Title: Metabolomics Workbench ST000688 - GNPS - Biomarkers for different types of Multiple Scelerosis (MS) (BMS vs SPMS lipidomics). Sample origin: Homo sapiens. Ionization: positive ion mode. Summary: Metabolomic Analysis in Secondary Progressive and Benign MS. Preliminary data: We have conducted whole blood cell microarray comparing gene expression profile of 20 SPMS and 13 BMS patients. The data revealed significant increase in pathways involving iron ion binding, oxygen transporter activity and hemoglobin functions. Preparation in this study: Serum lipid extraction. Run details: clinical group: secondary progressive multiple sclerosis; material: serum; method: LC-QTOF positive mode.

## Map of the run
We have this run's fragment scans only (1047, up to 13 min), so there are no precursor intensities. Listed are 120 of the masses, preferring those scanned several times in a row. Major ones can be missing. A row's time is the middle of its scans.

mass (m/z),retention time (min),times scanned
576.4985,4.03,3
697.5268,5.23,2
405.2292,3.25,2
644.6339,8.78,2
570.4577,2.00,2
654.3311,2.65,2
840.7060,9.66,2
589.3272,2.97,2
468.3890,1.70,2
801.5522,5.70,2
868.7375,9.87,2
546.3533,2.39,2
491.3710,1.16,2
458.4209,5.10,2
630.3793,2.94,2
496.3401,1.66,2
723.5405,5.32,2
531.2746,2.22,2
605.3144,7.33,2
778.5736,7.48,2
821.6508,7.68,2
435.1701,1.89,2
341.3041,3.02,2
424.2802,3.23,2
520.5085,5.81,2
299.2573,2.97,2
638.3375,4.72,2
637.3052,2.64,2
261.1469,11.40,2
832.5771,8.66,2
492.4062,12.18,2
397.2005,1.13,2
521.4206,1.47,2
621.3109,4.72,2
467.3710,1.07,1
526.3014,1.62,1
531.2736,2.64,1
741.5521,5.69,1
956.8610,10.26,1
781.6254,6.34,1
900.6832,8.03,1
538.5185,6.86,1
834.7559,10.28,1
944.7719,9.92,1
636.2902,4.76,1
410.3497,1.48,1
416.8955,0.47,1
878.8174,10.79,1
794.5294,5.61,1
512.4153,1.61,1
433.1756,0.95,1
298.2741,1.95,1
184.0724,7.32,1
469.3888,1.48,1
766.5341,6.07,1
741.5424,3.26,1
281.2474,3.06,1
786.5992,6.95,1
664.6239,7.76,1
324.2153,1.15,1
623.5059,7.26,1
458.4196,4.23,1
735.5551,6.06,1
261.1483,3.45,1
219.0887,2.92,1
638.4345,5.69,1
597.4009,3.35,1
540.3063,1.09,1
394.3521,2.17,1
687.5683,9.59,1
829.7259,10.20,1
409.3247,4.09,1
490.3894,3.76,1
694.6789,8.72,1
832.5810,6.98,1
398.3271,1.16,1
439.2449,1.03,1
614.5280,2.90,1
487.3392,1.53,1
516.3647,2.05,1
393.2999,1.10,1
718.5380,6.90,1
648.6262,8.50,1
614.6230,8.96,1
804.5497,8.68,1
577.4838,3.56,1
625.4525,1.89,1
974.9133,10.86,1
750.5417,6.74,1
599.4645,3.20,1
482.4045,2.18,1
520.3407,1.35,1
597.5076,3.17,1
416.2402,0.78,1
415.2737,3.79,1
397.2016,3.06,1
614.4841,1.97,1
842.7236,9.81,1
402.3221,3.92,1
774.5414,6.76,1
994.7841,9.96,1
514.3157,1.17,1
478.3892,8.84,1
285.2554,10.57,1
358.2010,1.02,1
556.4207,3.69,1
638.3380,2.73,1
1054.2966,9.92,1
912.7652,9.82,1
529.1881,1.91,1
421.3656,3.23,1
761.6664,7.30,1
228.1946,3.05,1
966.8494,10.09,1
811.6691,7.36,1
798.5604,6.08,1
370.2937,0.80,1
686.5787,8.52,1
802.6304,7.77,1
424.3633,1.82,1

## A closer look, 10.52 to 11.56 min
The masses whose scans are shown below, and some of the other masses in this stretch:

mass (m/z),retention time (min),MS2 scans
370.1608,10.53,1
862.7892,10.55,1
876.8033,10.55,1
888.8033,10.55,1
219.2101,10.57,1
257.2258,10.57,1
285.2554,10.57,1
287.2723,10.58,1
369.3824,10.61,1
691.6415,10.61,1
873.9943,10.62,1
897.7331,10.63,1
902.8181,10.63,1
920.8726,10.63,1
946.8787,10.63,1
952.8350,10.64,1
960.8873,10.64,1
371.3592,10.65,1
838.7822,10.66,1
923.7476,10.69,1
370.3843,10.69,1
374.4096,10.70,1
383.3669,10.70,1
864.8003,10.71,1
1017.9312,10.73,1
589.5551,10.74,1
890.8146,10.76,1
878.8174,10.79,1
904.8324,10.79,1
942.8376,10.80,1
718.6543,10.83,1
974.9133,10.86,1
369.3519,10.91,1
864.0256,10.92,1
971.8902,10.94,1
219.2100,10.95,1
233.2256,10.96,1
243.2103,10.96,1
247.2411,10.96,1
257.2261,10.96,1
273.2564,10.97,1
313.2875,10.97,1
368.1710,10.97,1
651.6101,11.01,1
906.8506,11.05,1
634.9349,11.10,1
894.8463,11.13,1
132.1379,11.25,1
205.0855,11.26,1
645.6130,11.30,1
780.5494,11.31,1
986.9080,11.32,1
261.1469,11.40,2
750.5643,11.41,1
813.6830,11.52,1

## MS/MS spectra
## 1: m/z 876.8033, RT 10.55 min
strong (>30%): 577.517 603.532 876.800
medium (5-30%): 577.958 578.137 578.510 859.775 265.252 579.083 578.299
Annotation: Lipid: TG 52:2 (C55H102O6, [M+NH4]+).
Peak formulas, by exact mass: 265.252 = C18H33O+ | 577.517 = C37H69O4+ | 578.510 = C36H68NO4+ | 603.532 = C39H71O4+ | 859.775 = C55H103O6+ (loss of NH3) | 876.800 = C55H106NO6+ (precursor)

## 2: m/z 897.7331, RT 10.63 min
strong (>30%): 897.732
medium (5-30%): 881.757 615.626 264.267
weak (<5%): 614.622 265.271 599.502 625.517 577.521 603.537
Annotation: Elutes with scan 1, and together they fit one molecule, C55H102O6, as [M+NH4]+ there and [M+K]+ here. That would make the ion C55H102KO6+.

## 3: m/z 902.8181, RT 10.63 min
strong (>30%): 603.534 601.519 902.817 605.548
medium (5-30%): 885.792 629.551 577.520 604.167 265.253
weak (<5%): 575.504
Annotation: Lipid: TG 54:3 (C57H104O6, [M+NH4]+).
Peak formulas, by exact mass: 265.253 = C18H33O+ | 575.504 = C37H67O4+ | 577.520 = C37H69O4+ | 601.519 = C39H69O4+ | 603.534 = C39H71O4+ | 605.548 = C39H73O4+ | 629.551 = C41H73O4+ | 885.792 = C57H105O6+ (loss of NH3) | 902.817 = C57H108NO6+ (precursor)

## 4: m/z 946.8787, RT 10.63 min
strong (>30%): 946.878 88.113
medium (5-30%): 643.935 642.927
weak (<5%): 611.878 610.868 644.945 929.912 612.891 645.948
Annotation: Best ion formula, uncertain: C60H116NO6+. A better scan would help confirm this. (p = 0.82)

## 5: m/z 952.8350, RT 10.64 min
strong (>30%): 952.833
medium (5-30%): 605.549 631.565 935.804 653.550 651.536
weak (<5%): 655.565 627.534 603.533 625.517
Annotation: triacylglycerol; TG 58:6; C61H106O6; [M+NH4]+.
Peak formulas, by exact mass: 603.533 = C39H71O4+ | 605.549 = C39H73O4+ | 625.517 = C41H69O4+ | 627.534 = C41H71O4+ | 631.565 = C41H75O4+ | 651.536 = C43H71O4+ | 653.550 = C43H73O4+ | 655.565 = C43H75O4+ | 935.804 = C61H107O6+ (loss of NH3) | 952.833 = C61H110NO6+ (precursor)

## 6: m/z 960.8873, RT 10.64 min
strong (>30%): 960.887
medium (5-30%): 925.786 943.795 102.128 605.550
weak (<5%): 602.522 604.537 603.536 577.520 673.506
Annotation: Best ion formula, uncertain: C61H118NO6+. A better scan would help confirm this.

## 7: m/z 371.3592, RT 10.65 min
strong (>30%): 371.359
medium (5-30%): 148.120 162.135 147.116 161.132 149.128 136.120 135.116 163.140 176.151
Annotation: Fragments with one fitting formula: 149.128 C6H17N2O2+, 147.116 C11H15+, 135.116 C10H15+.

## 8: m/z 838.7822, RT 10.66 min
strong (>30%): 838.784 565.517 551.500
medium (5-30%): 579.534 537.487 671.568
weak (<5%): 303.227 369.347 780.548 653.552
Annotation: Level 3: TG 49:0 | C52H100O6 | [M+NH4]+.
Peak formulas, by exact mass: 537.487 = C34H65O4+ | 551.500 = C35H67O4+ | 565.517 = C36H69O4+ | 579.534 = C37H71O4+ | 838.784 = C52H104NO6+ (precursor)

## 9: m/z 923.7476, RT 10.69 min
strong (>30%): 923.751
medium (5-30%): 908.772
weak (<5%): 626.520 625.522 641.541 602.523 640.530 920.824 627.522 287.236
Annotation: Comes out with scan 3, and the two masses fit one molecule, C57H104O6, as [M+NH4]+ there and [M+K]+ here. The ion is then C57H104KO6+.

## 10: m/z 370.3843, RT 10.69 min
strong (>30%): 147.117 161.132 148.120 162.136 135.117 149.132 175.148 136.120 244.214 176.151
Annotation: Fragments with one fitting formula: 161.132 C12H17+, 149.132 C11H17+, 147.117 C11H15+, 135.117 C10H15+.

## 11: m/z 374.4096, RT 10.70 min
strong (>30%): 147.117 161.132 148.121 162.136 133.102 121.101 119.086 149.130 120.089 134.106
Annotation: Fragments with one fitting formula: 161.132 C12H17+, 147.117 C11H15+, 133.102 C10H13+, 121.101 C9H13+, 119.086 C9H11+.

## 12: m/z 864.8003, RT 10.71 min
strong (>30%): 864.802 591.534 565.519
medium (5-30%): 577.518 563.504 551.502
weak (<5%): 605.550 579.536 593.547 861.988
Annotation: triacylglycerol; TG 51:1; C54H102O6; [M+NH4]+.
Peak formulas, by exact mass: 551.502 = C35H67O4+ | 563.504 = C36H67O4+ | 565.519 = C36H69O4+ | 577.518 = C37H69O4+ | 579.536 = C37H71O4+ | 591.534 = C38H71O4+ | 605.550 = C39H73O4+ | 864.802 = C54H106NO6+ (precursor)

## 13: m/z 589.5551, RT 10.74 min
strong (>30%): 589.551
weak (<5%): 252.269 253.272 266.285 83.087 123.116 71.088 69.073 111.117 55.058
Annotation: Fragments with one fitting formula: 111.117 C8H15+.

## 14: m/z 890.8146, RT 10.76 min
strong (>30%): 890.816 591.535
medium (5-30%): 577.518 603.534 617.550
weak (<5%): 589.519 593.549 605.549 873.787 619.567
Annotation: triacylglycerol; TG 53:2; C56H104O6; [M+NH4]+.
Peak formulas, by exact mass: 577.518 = C37H69O4+ | 589.519 = C38H69O4+ | 591.535 = C38H71O4+ | 593.549 = C38H73O4+ | 603.534 = C39H71O4+ | 605.549 = C39H73O4+ | 617.550 = C40H73O4+ | 890.816 = C56H108NO6+ (precursor)

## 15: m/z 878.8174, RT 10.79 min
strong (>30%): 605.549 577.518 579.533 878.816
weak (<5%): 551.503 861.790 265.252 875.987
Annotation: [M+NH4]+ of TG 52:1, C55H104O6 (rule-based lipid annotation).
Peak formulas, by exact mass: 577.518 = C37H69O4+ | 579.533 = C37H71O4+ | 605.549 = C39H73O4+ | 878.816 = C55H108NO6+ (precursor)

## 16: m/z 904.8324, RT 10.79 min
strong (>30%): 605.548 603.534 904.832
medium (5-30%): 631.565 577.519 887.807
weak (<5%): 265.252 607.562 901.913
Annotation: [M+NH4]+ of TG 54:2, C57H106O6 (rule-based lipid annotation).
Peak formulas, by exact mass: 265.252 = C18H33O+ | 577.519 = C37H69O4+ | 603.534 = C39H71O4+ | 605.548 = C39H73O4+ | 631.565 = C41H75O4+ | 887.807 = C57H107O6+ (loss of NH3) | 904.832 = C57H110NO6+ (precursor)

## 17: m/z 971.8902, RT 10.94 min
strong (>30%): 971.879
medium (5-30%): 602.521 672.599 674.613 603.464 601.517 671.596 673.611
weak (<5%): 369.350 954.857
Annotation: Best ion formula, uncertain: C62H116NO6+. The selected precursor is its M+1 isotope peak. (p = 0.61)

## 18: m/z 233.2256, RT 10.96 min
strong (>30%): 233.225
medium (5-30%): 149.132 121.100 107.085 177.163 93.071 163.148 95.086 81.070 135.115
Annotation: Ion formula C17H29+; adduct and structure open. (p = 1.00).
Peak formulas, by exact mass: 81.070 = C6H9+ | 93.071 = C7H9+ | 95.086 = C7H11+ | 107.085 = C8H11+ | 121.100 = C9H13+ | 149.132 = C11H17+ (loss of C6H12) | 163.148 = C12H19+ (loss of C5H10) | 177.163 = C13H21+ (loss of C4H8) | 233.225 = C17H29+ (precursor)

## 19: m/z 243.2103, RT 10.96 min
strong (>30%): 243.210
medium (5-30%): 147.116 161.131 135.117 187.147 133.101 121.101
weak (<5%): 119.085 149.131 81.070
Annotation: Ion formula C18H27+; adduct and structure open. (p = 1.00).
Peak formulas, by exact mass: 81.070 = C6H9+ | 119.085 = C9H11+ | 121.101 = C9H13+ | 133.101 = C10H13+ | 135.117 = C10H15+ | 147.116 = C11H15+ (loss of C7H12) | 149.131 = C11H17+ (loss of C7H10) | 161.131 = C12H17+ (loss of C6H10) | 187.147 = C14H19+ (loss of C4H8) | 243.210 = C18H27+ (precursor)

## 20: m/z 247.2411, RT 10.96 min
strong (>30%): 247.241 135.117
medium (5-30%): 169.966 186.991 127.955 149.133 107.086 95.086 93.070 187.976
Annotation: Ion formula C18H31+; adduct and structure open. (p = 0.91).
Peak formulas, by exact mass: 93.070 = C7H9+ | 95.086 = C7H11+ | 107.086 = C8H11+ | 135.117 = C10H15+ | 149.133 = C11H17+ (loss of C7H14) | 247.241 = C18H31+ (precursor)

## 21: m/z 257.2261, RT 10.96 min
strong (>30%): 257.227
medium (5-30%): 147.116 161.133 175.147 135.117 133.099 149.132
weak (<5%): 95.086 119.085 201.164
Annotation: Ion formula C19H29+; adduct and structure open. (p = 1.00). Likely class: Steroids and steroid derivatives.
Peak formulas, by exact mass: 95.086 = C7H11+ | 119.085 = C9H11+ | 135.117 = C10H15+ | 147.116 = C11H15+ | 149.132 = C11H17+ | 161.133 = C12H17+ (loss of C7H12) | 175.147 = C13H19+ (loss of C6H10) | 201.164 = C15H21+ (loss of C4H8) | 257.227 = C19H29+ (precursor)
Structure candidates, most likely first: Androstane-3,17-diol, CC12CCC3C(CCC4CC(O)CCC43C)C1CCC2O as [M+H-2H2O]+: 17% | CC12CCCC1C1CC=C3CC(O)CCC3(C)C1CC2 as [M+H-H2O]+: 9% | CC12CCCC=C1CCC1C2CCC2(C)C(O)CCC12 as [M+H-H2O]+: 9% | other: 65%

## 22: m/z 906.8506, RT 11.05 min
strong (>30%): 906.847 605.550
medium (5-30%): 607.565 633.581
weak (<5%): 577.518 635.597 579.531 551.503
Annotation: [M+NH4]+ of TG 54:1, C57H108O6 (rule-based lipid annotation).
Peak formulas, by exact mass: 577.518 = C37H69O4+ | 605.550 = C39H73O4+ | 607.565 = C39H75O4+ | 633.581 = C41H77O4+ | 635.597 = C41H79O4+ | 906.847 = C57H112NO6+ (precursor)

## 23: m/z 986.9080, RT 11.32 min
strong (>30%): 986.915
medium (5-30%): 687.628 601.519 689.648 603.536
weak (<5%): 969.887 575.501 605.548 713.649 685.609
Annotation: triacylglycerol; TG 60:3; C63H116O6; [M+NH4]+.
Peak formulas, by exact mass: 575.501 = C37H67O4+ | 601.519 = C39H69O4+ | 603.536 = C39H71O4+ | 605.548 = C39H73O4+ | 685.609 = C45H81O4+ | 687.628 = C45H83O4+ | 689.648 = C45H85O4+ | 713.649 = C47H85O4+ | 969.887 = C63H117O6+ (loss of NH3) | 986.915 = C63H120NO6+ (precursor)

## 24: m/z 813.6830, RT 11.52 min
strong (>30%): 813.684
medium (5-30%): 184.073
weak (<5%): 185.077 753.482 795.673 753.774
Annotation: sphingomyelin; SM 42:2;O2; C47H93N2O6P; [M+H]+.
Peak formulas, by exact mass: 184.073 = C5H15NO4P+ | 813.684 = C47H94N2O6P+ (precursor)

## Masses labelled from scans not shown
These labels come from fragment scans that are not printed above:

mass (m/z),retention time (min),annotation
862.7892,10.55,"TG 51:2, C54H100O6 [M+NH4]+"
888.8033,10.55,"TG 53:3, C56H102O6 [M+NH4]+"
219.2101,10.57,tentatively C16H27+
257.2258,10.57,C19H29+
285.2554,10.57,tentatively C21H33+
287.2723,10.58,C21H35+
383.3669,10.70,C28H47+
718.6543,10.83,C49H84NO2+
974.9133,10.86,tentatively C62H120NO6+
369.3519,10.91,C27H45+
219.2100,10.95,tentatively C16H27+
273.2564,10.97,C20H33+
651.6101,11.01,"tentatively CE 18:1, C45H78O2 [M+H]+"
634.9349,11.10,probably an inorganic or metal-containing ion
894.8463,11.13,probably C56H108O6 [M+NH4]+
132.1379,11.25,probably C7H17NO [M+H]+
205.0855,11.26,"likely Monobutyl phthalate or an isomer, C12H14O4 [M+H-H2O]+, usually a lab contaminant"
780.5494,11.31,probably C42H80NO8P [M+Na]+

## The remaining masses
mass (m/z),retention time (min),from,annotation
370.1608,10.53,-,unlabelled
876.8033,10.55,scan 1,"TG 52:2, C55H102O6 [M+NH4]+"
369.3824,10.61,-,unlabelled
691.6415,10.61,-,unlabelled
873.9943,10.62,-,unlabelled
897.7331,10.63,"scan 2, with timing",probably [M+K]+ of the molecule that gives 876.8033 (TG 52:2)
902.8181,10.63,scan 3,"TG 54:3, C57H104O6 [M+NH4]+"
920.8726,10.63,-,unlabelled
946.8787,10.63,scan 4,tentatively C60H116NO6+
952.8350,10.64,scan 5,"TG 58:6, C61H106O6 [M+NH4]+"
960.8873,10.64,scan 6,tentatively C61H118NO6+
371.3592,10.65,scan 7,unlabelled
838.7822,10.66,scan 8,"TG 49:0, C52H100O6 [M+NH4]+"
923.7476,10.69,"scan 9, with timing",probably [M+K]+ of the molecule that gives 902.8181 (TG 54:3)
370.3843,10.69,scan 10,unlabelled
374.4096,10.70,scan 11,unlabelled
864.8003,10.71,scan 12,"TG 51:1, C54H102O6 [M+NH4]+"
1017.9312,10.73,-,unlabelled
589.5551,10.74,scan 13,unlabelled
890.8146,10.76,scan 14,"TG 53:2, C56H104O6 [M+NH4]+"
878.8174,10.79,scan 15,"TG 52:1, C55H104O6 [M+NH4]+"
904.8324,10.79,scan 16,"TG 54:2, C57H106O6 [M+NH4]+"
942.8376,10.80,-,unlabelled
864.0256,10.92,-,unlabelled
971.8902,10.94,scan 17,perhaps an isotope peak of C62H116NO6+
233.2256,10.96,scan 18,C17H29+
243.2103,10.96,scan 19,C18H27+
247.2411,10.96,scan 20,C18H31+
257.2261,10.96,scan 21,C19H29+
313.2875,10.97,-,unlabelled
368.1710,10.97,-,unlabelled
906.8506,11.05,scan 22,"TG 54:1, C57H108O6 [M+NH4]+"
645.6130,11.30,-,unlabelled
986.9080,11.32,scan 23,"TG 60:3, C63H116O6 [M+NH4]+"
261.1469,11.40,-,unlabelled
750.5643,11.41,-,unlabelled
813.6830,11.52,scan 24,"SM 42:2;O2, C47H93N2O6P [M+H]+"

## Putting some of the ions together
- At 10.55 min, 2 masses probably come from one molecule, TG 52:2 (C55H102O6): 876.8033 [M+NH4]+ and 897.7331 [M+K]+.
- At 10.63 min, 2 masses probably come from one molecule, TG 54:3 (C57H104O6): 902.8181 [M+NH4]+ and 923.7476 [M+K]+.